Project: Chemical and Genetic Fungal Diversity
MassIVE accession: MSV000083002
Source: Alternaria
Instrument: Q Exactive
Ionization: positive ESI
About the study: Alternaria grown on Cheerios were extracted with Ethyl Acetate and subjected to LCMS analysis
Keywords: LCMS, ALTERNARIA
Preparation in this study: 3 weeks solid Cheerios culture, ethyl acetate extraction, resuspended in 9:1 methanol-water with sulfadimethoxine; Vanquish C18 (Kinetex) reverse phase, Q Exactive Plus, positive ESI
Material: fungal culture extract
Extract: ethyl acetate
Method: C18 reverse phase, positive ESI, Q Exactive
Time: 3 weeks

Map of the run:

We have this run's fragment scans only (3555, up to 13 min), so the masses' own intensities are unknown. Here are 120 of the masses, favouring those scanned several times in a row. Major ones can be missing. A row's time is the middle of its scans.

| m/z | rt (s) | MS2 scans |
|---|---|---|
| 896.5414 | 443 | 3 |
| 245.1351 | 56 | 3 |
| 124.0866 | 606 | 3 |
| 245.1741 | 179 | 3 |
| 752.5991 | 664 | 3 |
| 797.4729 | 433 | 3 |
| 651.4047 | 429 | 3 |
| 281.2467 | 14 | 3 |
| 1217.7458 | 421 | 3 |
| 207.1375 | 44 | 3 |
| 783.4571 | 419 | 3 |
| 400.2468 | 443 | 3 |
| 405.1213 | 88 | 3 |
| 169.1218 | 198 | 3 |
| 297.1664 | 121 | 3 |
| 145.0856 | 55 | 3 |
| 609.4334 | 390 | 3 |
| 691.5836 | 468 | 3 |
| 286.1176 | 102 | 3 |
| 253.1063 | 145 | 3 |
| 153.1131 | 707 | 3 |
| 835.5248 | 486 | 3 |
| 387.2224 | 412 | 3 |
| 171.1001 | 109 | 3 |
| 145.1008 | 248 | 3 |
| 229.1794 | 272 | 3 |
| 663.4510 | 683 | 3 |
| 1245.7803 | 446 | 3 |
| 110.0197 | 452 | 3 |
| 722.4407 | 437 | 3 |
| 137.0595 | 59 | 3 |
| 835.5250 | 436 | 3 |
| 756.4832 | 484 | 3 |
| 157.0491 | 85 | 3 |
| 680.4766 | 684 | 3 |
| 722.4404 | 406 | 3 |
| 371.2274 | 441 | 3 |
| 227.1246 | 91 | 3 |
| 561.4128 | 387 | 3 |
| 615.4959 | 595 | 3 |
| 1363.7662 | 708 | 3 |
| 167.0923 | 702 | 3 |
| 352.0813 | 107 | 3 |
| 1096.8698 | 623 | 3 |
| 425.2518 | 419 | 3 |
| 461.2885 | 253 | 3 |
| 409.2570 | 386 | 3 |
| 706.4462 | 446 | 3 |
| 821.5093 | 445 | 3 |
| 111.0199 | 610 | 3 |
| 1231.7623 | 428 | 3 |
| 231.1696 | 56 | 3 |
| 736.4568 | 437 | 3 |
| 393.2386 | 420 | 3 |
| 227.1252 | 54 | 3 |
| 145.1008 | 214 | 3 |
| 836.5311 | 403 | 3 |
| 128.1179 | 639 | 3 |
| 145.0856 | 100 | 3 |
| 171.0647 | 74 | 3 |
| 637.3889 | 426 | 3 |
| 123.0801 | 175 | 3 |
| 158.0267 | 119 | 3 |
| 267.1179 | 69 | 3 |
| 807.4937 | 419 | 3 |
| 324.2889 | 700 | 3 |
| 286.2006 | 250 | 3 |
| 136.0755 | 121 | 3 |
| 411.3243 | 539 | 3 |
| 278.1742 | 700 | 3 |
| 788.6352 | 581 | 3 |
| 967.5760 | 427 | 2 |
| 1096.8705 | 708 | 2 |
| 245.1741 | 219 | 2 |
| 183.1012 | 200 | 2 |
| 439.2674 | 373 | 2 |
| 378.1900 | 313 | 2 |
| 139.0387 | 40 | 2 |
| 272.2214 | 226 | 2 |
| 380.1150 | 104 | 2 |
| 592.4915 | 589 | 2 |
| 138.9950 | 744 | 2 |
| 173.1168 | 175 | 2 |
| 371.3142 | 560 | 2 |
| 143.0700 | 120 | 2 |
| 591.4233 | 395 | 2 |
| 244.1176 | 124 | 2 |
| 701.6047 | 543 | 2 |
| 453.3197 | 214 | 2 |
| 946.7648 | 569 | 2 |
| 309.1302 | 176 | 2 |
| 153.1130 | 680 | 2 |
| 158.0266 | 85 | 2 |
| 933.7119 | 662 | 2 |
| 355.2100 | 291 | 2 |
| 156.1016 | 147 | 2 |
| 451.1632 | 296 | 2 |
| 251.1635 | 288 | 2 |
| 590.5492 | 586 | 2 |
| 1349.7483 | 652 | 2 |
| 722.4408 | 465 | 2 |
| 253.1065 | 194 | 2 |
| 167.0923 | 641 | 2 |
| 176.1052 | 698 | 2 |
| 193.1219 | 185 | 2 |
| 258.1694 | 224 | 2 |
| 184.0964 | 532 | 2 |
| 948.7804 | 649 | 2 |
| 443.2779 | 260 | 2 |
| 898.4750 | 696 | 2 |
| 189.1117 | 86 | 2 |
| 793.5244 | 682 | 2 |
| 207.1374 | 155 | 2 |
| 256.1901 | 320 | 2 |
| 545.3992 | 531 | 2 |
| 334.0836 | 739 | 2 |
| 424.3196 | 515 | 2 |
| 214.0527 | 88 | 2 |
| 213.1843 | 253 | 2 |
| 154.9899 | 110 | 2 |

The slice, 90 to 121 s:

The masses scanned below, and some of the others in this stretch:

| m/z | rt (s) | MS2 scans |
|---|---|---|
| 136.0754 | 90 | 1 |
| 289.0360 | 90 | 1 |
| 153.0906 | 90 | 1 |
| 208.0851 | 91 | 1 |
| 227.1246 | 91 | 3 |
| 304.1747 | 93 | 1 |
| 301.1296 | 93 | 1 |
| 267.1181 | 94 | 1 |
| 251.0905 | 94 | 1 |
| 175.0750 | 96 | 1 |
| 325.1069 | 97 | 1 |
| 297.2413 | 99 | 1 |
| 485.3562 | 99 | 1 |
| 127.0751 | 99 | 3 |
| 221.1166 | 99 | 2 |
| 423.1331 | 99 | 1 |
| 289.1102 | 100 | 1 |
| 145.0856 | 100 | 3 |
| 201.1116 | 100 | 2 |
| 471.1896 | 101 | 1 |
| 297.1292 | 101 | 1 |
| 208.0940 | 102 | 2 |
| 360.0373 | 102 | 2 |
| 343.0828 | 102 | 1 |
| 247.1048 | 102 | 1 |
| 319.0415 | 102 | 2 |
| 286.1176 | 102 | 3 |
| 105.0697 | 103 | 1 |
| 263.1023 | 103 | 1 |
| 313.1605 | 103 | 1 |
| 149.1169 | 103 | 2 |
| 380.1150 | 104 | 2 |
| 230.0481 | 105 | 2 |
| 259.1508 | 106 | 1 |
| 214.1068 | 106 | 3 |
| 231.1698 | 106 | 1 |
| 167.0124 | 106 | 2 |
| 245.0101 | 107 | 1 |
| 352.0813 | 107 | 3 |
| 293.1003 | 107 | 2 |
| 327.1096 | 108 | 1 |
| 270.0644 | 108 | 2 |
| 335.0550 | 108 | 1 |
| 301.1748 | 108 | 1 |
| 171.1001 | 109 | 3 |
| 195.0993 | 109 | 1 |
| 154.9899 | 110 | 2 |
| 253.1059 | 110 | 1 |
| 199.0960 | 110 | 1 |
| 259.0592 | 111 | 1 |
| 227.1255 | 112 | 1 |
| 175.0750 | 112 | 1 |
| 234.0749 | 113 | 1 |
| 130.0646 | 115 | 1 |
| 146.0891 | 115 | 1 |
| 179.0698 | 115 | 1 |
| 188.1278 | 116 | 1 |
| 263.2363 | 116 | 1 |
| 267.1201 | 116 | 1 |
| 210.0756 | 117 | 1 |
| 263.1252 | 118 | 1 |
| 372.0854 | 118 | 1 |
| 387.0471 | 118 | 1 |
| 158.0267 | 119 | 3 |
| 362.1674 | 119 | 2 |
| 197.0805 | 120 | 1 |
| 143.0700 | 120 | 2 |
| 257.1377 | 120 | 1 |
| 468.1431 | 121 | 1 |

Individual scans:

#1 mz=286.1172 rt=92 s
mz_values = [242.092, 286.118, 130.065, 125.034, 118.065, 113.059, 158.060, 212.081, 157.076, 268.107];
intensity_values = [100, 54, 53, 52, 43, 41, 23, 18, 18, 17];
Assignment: Ion C15H16N3O3+, likely [M+H]+ of C15H15N3O3; structure open.
Annotated peaks:
- 113.059 C6H9O2+
- 118.065 C8H8N+
- 125.034 C5H5N2O2+
- 130.065 C9H8N+
- 157.076 C10H9N2+
- 158.060 C10H8NO+
- 212.081 C12H10N3O+ loss of C3H6O2
- 242.092 C13H12N3O2+ loss of C2H4O
- 268.107 C15H14N3O2+ loss of H2O
- 286.118 C15H16N3O3+ precursor
Candidates, with the chance of each:
- CC(O)C1NC(=O)C(=Cc2c[nH]c3ccccc23)NC1=O as [M+H]+ (in silico): 0.11
- CC(O)C1NC(=O)C2CC3(O)c4ccccc4NC3N2C1=O as [M+H-H2O]+: 0.05
- 3-(3-hydroxypropylamino)-4-(1H-indol-3-yl)pyrrole-2,5-dione, O=C1NC(=O)C(c2c[nH]c3ccccc23)=C1NCCCO as [M+H]+: 0.04
- something else: 0.80

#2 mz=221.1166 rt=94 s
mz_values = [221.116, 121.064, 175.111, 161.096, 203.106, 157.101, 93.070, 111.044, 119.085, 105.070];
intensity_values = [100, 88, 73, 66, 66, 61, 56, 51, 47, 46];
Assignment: Composition C13H17O3+; not identified further.
Annotated peaks:
- 93.070 C7H9+
- 105.070 C8H9+
- 111.044 C6H7O2+
- 119.085 C9H11+
- 121.064 C8H9O+
- 157.101 C12H13+ loss of CH2O2 + H2O
- 161.096 C11H13O+ loss of C2H4O2
- 175.111 C12H15O+ loss of CH2O2
- 203.106 C13H15O2+ loss of H2O
- 221.116 C13H17O3+ precursor

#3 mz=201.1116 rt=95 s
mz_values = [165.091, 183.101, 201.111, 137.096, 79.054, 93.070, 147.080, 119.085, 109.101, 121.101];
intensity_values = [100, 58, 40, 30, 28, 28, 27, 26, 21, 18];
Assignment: Composition C10H17O4+; not identified further.
Annotated peaks:
- 79.054 C6H7+
- 93.070 C7H9+
- 109.101 C8H13+ loss of C2H4O4
- 119.085 C9H11+
- 137.096 C9H13O+ loss of CH2O2 + H2O
- 147.080 C10H11O+ loss of 3 H2O
- 165.091 C10H13O2+ loss of 2 H2O
- 183.101 C10H15O3+ loss of H2O
- 201.111 C10H17O4+ precursor

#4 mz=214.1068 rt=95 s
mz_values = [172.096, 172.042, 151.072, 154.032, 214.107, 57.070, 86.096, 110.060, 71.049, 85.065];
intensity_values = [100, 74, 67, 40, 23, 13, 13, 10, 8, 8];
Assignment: Composition C10H16NO4+; not identified further. Some main peaks are unassigned, so the spectrum may be mixed.

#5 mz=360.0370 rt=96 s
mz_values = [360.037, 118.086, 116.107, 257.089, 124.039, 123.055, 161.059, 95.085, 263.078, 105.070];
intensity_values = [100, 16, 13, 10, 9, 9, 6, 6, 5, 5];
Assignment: By mass alone: 124.039 C6H6NO2+, 123.055 C6H7N2O+, 118.086 C5H12NO2+, 116.107 C6H14NO+, 105.070 C8H9+, 95.085 C7H11+.

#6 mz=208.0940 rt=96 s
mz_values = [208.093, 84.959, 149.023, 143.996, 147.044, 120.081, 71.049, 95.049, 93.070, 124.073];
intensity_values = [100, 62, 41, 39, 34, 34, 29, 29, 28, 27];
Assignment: Ion formula probably C9H15NNaO3+. Another ion of the same compound would help confirm this.
Annotated peaks:
- 71.049 C4H7O+
- 93.070 C7H9+
- 95.049 C6H7O+
- 120.081 C8H10N+
- 124.073 C5H11NNaO+ loss of C4H4O2
- 208.093 C9H15NNaO3+ precursor

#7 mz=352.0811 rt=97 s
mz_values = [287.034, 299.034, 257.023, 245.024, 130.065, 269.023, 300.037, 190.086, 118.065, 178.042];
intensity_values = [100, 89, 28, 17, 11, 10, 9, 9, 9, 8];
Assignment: Tentatively CC(=O)Nc1ccc(C(O)C(CO)NC(=O)C(Cl)Cl)cc1 (C13H16Cl2N2O4, [M+NH4]+). Class: Benzene and substituted derivatives.
Annotated peaks:
- 118.065 C8H8N+
- 130.065 C9H8N+
- 178.042 C10H9ClN+
- 190.086 C11H12NO2+
- 245.024 C10H11Cl2N2O+
- 257.023 C11H11Cl2N2O+
- 269.023 C12H11Cl2N2O+
- 287.034 C12H13Cl2N2O2+
- 299.034 C13H13Cl2N2O2+ loss of 2 H2O + NH3
Candidates for C13H16Cl2N2O4 [M+NH4]+, with the chance of each:
- CC(=O)Nc1ccc(C(O)C(CO)NC(=O)C(Cl)Cl)cc1: 0.67
- CC(=O)Nc1cccc(C(O)C(CO)NC(=O)C(Cl)Cl)c1 (in silico): 0.03
- something else: 0.30

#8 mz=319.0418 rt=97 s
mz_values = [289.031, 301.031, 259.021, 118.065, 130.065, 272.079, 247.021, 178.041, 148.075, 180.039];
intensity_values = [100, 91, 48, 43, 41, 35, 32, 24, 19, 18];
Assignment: Reads as metal adduct ion.

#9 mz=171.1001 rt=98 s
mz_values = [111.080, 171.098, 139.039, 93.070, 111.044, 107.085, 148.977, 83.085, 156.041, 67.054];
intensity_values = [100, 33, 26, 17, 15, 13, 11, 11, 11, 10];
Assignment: Ion C9H15O3+, likely [M+H]+ of C9H14O3; structure open.
Annotated peaks:
- 67.054 C5H7+
- 83.085 C6H11+ loss of C3H4O3
- 93.070 C7H9+ loss of C2H6O3
- 107.085 C8H11+ loss of CH2O2 + H2O
- 111.044 C6H7O2+ loss of C3H8O
- 111.080 C7H11O+ loss of C2H4O2

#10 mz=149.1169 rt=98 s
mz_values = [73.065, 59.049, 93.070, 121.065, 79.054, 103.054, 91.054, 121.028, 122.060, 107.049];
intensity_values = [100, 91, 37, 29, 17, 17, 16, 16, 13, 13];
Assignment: Ion C7H17O3+, likely [M+H]+ of C7H16O3; structure open. Class: Organooxygen compounds.
Annotated peaks:
- 59.049 C3H7O+ loss of C4H10O2
- 73.065 C4H9O+ loss of C3H8O2
- 79.054 C6H7+

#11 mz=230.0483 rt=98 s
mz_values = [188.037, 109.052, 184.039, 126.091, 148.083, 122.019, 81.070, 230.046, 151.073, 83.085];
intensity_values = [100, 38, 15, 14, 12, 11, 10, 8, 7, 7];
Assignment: Candidate ion formulas, none certain: C9H12NO4S+ 0.51. Top candidate: [M+H]+ of C9H11NO4S. Under C9H12NO4S+: peaks explained: 188.037 C7H10NO3S+, 126.091 C7H12NO+, 83.085 C6H11+, 81.070 C6H9+. Precursor loses C2H2O to 188.037.

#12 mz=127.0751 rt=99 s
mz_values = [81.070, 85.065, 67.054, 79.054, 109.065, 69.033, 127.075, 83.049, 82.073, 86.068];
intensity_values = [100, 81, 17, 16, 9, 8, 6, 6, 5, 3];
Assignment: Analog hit: Benzyl alcohol | OCc1ccccc1 | [M+H]+ | delta +18.0106 | +H2O. (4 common, 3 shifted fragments) Ion formula C7H11O2+. Probably water added: a hydrated form, or a less dehydrated ion of the same compound; the site is not known. Treat the relationship as a lead only.
Annotated peaks:
- 67.054 C5H7+ loss of C2H4O2
- 79.054 C6H7+ loss of CH4O2
- 81.070 C6H9+ loss of CH2O2
- 83.049 C5H7O+ loss of C2H4O
- 85.065 C5H9O+ loss of C2H2O
- 109.065 C7H9O+ loss of H2O
- 127.075 C7H11O2+ precursor

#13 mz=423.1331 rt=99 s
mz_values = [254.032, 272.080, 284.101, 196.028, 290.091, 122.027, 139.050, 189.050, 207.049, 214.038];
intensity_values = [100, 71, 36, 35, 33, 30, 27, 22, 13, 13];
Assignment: By mass alone: 139.050 C6H7N2O2+.

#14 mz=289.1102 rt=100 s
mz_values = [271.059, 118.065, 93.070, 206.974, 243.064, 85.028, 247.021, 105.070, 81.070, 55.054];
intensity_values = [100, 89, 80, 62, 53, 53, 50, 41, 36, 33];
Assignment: By mass alone: 118.065 C8H8N+, 105.070 C8H9+, 93.070 C7H9+, 85.028 C4H5O2+, 81.070 C6H9+, 55.054 C4H7+.

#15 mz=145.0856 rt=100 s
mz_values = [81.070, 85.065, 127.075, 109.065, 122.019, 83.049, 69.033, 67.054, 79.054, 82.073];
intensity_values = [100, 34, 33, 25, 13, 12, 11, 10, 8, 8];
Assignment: Ion C7H13O3+, likely [M+H]+ of C7H12O3; structure open.
Annotated peaks:
- 67.054 C5H7+ loss of C2H6O3
- 69.033 C4H5O+ loss of C3H8O2
- 79.054 C6H7+
- 81.070 C6H9+ loss of CH2O2 + H2O
- 83.049 C5H7O+ loss of C2H6O2
- 85.065 C5H9O+ loss of C2H4O2
- 109.065 C7H9O+ loss of 2 H2O
- 127.075 C7H11O2+ loss of H2O

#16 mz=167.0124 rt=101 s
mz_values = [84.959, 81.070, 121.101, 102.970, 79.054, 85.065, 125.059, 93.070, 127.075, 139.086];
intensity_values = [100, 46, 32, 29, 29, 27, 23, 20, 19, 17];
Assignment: Reads as inorganic or metal-containing ion. A better scan would help confirm this.

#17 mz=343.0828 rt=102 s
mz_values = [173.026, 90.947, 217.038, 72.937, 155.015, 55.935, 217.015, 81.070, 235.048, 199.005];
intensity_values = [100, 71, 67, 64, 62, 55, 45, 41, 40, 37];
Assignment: By mass alone: 81.070 C6H9+.

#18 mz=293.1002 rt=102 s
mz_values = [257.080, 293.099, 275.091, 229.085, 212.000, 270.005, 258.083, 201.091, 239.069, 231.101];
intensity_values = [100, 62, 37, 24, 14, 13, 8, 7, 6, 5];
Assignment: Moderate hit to Altenuene, C12=CC(O)C(O)CC1(C)OC(=O)c1c(O)cc(OC)cc12; C15H16O6 as [M+H]+. The formula is firmer than the structure. (Benzopyrans).
Annotated peaks:
- 201.091 C13H13O2+ loss of C2H4O4
- 229.085 C14H13O3+ loss of CH2O2 + H2O
- 231.101 C14H15O3+ loss of CH2O3
- 239.069 C15H11O3+ loss of 3 H2O
- 257.080 C15H13O4+ loss of 2 H2O
- 275.091 C15H15O5+ loss of H2O
- 293.099 C15H17O6+ precursor

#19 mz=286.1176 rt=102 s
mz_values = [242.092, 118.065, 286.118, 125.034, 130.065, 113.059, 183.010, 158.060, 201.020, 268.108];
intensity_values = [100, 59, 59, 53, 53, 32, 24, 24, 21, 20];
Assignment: Ion C15H16N3O3+, likely [M+H]+ of C15H15N3O3; structure open.
Annotated peaks:
- 113.059 C6H9O2+
- 118.065 C8H8N+
- 125.034 C5H5N2O2+
- 130.065 C9H8N+
- 158.060 C10H8NO+
- 242.092 C13H12N3O2+ loss of C2H4O
- 268.108 C15H14N3O2+ loss of H2O
- 286.118 C15H16N3O3+ precursor
Candidates, with the chance of each:
- CC(O)C1NC(=O)C(=Cc2c[nH]c3ccccc23)NC1=O as [M+H]+ (in silico): 0.11
- CC(O)C1NC(=O)C2CC3(O)c4ccccc4NC3N2C1=O as [M+H-H2O]+: 0.05
- 3-(3-hydroxypropylamino)-4-(1H-indol-3-yl)pyrrole-2,5-dione, O=C1NC(=O)C(c2c[nH]c3ccccc23)=C1NCCCO as [M+H]+: 0.04
- something else: 0.80

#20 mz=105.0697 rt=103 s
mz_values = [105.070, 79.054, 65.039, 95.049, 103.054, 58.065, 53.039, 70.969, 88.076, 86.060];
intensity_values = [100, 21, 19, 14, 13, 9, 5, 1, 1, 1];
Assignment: Composition C8H9+; not identified further.
Annotated peaks:
- 53.039 C4H5+ loss of C4H4
- 65.039 C5H5+ loss of C3H4
- 79.054 C6H7+ loss of C2H2
- 105.070 C8H9+ precursor
Candidates for C8H10O [M+H-H2O]+, with the chance of each:
- 2-Phenylethanol, OCCc1ccccc1: 0.16
- 1-Phenylethanol, CC(O)c1ccccc1: 0.07
- 4-Ethylphenol, CCc1ccc(O)cc1: 0.06
- something else: 0.71

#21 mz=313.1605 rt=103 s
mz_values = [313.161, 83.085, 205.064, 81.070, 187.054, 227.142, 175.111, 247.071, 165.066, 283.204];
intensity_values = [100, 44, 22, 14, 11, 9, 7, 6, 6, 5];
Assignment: By mass alone: 83.085 C6H11+, 81.070 C6H9+.

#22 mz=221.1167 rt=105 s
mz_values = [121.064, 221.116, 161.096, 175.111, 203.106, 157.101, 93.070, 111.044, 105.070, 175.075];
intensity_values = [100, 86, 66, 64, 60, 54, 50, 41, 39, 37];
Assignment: Composition C13H17O3+; not identified further.
Annotated peaks:
- 93.070 C7H9+
- 105.070 C8H9+
- 111.044 C6H7O2+
- 121.064 C8H9O+
- 157.101 C12H13+ loss of CH2O2 + H2O
- 161.096 C11H13O+ loss of C2H4O2
- 175.075 C11H11O2+ loss of C2H6O
- 175.111 C12H15O+ loss of CH2O2
- 203.106 C13H15O2+ loss of H2O
- 221.116 C13H17O3+ precursor

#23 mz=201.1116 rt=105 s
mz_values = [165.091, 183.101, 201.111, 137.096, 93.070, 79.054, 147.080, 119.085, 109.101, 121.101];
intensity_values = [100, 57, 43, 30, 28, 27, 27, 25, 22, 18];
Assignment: Composition C10H17O4+; not identified further.
Annotated peaks:
- 79.054 C6H7+
- 93.070 C7H9+
- 109.101 C8H13+ loss of C2H4O4
- 119.085 C9H11+
- 137.096 C9H13O+ loss of CH2O2 + H2O
- 147.080 C10H11O+ loss of 3 H2O
- 165.091 C10H13O2+ loss of 2 H2O
- 183.101 C10H15O3+ loss of H2O
- 201.111 C10H17O4+ precursor

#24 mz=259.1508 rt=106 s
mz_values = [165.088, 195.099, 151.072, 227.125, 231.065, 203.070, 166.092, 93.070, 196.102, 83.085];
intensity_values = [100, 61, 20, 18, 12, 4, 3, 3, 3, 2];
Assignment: Ion C9H19N6O3+, likely [M+H]+ of C9H18N6O3; structure open. Class: Triazines.
Annotated peaks:
- 165.088 C6H9N6+
- 195.099 C7H11N6O+
- 227.125 C8H15N6O2+ loss of CH4O
Candidates for C9H18N6O3 [M+H]+, with the chance of each:
- COCNc1nc(NCOC)nc(NCOC)n1: 0.45
- COCNc1nc(N)nc(N(COC)COC)n1: 0.24
- something else: 0.31

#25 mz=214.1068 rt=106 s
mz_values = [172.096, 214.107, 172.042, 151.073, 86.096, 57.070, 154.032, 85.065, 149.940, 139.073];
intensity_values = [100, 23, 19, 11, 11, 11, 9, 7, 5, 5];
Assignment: Ion C10H16NO4+, likely [M+H]+ of C10H15NO4; structure open.
Annotated peaks:
- 57.070 C4H9+
- 85.065 C5H9O+
- 86.096 C5H12N+
- 172.096 C8H14NO3+ loss of C2H2O
- 214.107 C10H16NO4+ precursor

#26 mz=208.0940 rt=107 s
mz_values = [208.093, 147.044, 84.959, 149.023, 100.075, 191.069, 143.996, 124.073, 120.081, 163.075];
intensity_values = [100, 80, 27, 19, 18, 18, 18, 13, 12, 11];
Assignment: Ion formula probably C9H15NNaO3+. Another ion of the same compound would help confirm this.

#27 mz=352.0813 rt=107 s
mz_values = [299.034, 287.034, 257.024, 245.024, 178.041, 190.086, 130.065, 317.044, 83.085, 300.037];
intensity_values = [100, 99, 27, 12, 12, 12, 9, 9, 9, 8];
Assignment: Tentatively CC(=O)Nc1ccc(C(O)C(CO)NC(=O)C(Cl)Cl)cc1 (C13H16Cl2N2O4, [M+NH4]+). Class: Benzene and substituted derivatives.
Annotated peaks:
- 83.085 C6H11+
- 130.065 C9H8N+
- 178.041 C10H9ClN+
- 190.086 C11H12NO2+
- 245.024 C10H11Cl2N2O+
- 257.024 C11H11Cl2N2O+
- 287.034 C12H13Cl2N2O2+
- 299.034 C13H13Cl2N2O2+ loss of 2 H2O + NH3
- 317.044 C13H15Cl2N2O3+ loss of H2O + NH3
Candidates for C13H16Cl2N2O4 [M+NH4]+, with the chance of each:
- CC(=O)Nc1ccc(C(O)C(CO)NC(=O)C(Cl)Cl)cc1: 0.66
- CC(=O)Nc1cccc(C(O)C(CO)NC(=O)C(Cl)Cl)c1 (in silico): 0.03
- something else: 0.31

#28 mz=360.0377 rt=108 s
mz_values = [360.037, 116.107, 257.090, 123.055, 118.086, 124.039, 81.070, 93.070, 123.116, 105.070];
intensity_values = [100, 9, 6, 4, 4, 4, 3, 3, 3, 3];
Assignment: By mass alone: 124.039 C6H6NO2+, 123.116 C9H15+, 123.055 C6H7N2O+, 118.086 C5H12NO2+, 116.107 C6H14NO+, 105.070 C8H9+, 93.070 C7H9+, 81.070 C6H9+.

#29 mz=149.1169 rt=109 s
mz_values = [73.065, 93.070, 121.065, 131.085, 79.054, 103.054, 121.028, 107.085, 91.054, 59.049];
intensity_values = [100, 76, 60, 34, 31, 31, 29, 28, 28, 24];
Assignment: Ion C7H17O3+, likely [M+H]+ of C7H16O3; structure open.

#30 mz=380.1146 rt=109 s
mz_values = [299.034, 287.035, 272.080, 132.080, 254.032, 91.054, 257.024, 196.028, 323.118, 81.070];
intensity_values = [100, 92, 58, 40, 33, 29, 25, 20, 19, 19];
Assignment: By mass alone: 132.080 C9H10N+, 91.054 C7H7+, 81.070 C6H9+. Possible markers: 91.054 (benzyl or tropylium).

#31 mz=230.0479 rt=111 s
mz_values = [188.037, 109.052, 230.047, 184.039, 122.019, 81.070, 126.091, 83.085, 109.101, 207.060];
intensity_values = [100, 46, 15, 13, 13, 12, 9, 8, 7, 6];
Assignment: Candidate ion formulas, none certain: C9H12NO4S+ 0.81. Top candidate: [M+H]+ of C9H11NO4S. Under C9H12NO4S+: fragments: 188.037 C7H10NO3S+, 126.091 C7H12NO+, 83.085 C6H11+, 81.070 C6H9+. Precursor loses C2H2O to 188.037.

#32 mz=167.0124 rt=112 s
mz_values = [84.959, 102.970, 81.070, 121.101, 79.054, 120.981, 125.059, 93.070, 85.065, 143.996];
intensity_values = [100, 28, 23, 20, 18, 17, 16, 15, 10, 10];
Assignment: Probably not a sample metabolite as such: calcium adduct ion, CaC5H7N2O2+. A better scan would help confirm this.

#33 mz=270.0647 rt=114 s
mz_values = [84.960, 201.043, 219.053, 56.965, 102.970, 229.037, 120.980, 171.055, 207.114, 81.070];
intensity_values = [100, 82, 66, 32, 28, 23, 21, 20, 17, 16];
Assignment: Probably not a sample metabolite as such: calcium adduct ion, CaC10H16NO5+.

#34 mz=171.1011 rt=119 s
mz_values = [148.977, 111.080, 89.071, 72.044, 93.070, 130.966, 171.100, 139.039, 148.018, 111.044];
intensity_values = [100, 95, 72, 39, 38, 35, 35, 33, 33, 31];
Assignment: Ion C9H15O3+, likely [M+H]+ of C9H14O3; structure open.
Annotated peaks:
- 93.070 C7H9+ loss of C2H6O3
- 111.044 C6H7O2+ loss of C3H8O
- 111.080 C7H11O+ loss of C2H4O2
- 171.100 C9H15O3+ precursor

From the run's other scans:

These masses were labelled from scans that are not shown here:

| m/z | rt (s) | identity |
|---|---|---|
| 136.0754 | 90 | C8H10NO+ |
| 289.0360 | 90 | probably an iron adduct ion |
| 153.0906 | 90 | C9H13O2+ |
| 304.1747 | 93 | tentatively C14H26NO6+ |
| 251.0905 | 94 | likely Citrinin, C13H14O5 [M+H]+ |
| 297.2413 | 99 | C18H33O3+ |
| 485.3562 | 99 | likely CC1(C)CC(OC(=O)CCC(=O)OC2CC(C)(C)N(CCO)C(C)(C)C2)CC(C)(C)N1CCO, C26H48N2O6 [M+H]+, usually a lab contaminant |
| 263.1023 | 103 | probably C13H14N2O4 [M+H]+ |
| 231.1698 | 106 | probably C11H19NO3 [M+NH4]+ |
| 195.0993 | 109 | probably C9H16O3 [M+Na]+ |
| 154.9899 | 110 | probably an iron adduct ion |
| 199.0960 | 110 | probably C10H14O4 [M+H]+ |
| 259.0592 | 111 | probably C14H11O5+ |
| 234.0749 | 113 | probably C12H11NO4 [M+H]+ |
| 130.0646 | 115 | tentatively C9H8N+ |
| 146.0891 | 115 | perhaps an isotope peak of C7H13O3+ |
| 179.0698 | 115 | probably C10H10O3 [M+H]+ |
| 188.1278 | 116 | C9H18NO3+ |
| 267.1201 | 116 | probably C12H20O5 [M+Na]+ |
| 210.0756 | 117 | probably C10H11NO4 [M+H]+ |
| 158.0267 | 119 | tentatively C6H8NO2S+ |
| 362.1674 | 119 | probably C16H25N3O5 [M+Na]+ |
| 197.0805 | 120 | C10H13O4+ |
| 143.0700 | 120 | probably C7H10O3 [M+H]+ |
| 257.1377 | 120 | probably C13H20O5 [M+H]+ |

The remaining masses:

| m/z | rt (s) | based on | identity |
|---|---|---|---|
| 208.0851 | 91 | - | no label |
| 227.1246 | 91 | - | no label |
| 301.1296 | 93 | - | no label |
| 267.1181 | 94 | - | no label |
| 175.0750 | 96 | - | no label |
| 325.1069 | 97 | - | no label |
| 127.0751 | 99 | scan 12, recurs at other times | C7H11O2+ (perhaps background, or a peak's tail) |
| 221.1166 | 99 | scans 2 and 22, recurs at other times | C13H17O3+ (perhaps background, or a peak's tail) |
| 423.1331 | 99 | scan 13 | no label |
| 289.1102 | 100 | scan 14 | no label |
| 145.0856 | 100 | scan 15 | probably C7H12O3 [M+H]+ |
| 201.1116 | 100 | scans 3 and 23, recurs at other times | C10H17O4+ (perhaps background, or a peak's tail) |
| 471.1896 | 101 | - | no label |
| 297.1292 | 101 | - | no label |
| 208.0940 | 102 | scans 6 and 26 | tentatively C9H15NNaO3+ |
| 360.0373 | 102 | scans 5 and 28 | no label |
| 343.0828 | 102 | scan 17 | no label |
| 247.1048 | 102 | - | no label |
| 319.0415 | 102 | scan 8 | probably a metal adduct ion |
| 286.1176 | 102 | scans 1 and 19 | probably C15H15N3O3 [M+H]+ |
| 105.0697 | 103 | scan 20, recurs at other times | C8H9+ (perhaps background, or a peak's tail) |
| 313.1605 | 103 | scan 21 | no label |
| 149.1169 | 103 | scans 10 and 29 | probably C7H16O3 [M+H]+ |
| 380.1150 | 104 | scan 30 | no label |
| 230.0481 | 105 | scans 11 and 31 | no label |
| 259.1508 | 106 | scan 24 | probably C9H18N6O3 [M+H]+ |
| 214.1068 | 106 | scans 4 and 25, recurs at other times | probably C10H15NO4 [M+H]+ (perhaps background, or a peak's tail) |
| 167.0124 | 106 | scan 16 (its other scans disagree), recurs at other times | probably an inorganic or metal-containing ion (perhaps background, or a peak's tail) |
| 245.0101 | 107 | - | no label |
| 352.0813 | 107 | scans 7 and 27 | tentatively CC(=O)Nc1ccc(C(O)C(CO)NC(=O)C(Cl)Cl)cc1, C13H16Cl2N2O4 [M+NH4]+ |
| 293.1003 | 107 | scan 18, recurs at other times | tentatively Altenuene or an isomer, C15H16O6 [M+H]+ (perhaps background, or a peak's tail) |
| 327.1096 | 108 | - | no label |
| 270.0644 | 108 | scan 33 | probably a calcium adduct ion |
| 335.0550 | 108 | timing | probably [M+H]+ of the molecule that gives 352.0813 (tentatively CC(=O)Nc1ccc(C(O)C(CO)NC(=O)C(Cl)Cl)cc1) |
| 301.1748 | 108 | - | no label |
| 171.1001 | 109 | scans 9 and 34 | probably C9H14O3 [M+H]+ |
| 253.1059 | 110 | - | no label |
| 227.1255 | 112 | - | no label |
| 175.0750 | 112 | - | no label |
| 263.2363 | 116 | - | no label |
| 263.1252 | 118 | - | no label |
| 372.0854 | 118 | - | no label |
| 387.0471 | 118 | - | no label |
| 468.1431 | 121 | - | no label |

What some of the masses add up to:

- At 107 s, 2 masses probably come from one molecule, tentatively CC(=O)Nc1ccc(C(O)C(CO)NC(=O)C(Cl)Cl)cc1 (C13H16Cl2N2O4): 352.0813 [M+NH4]+ and 335.0550 [M+H]+.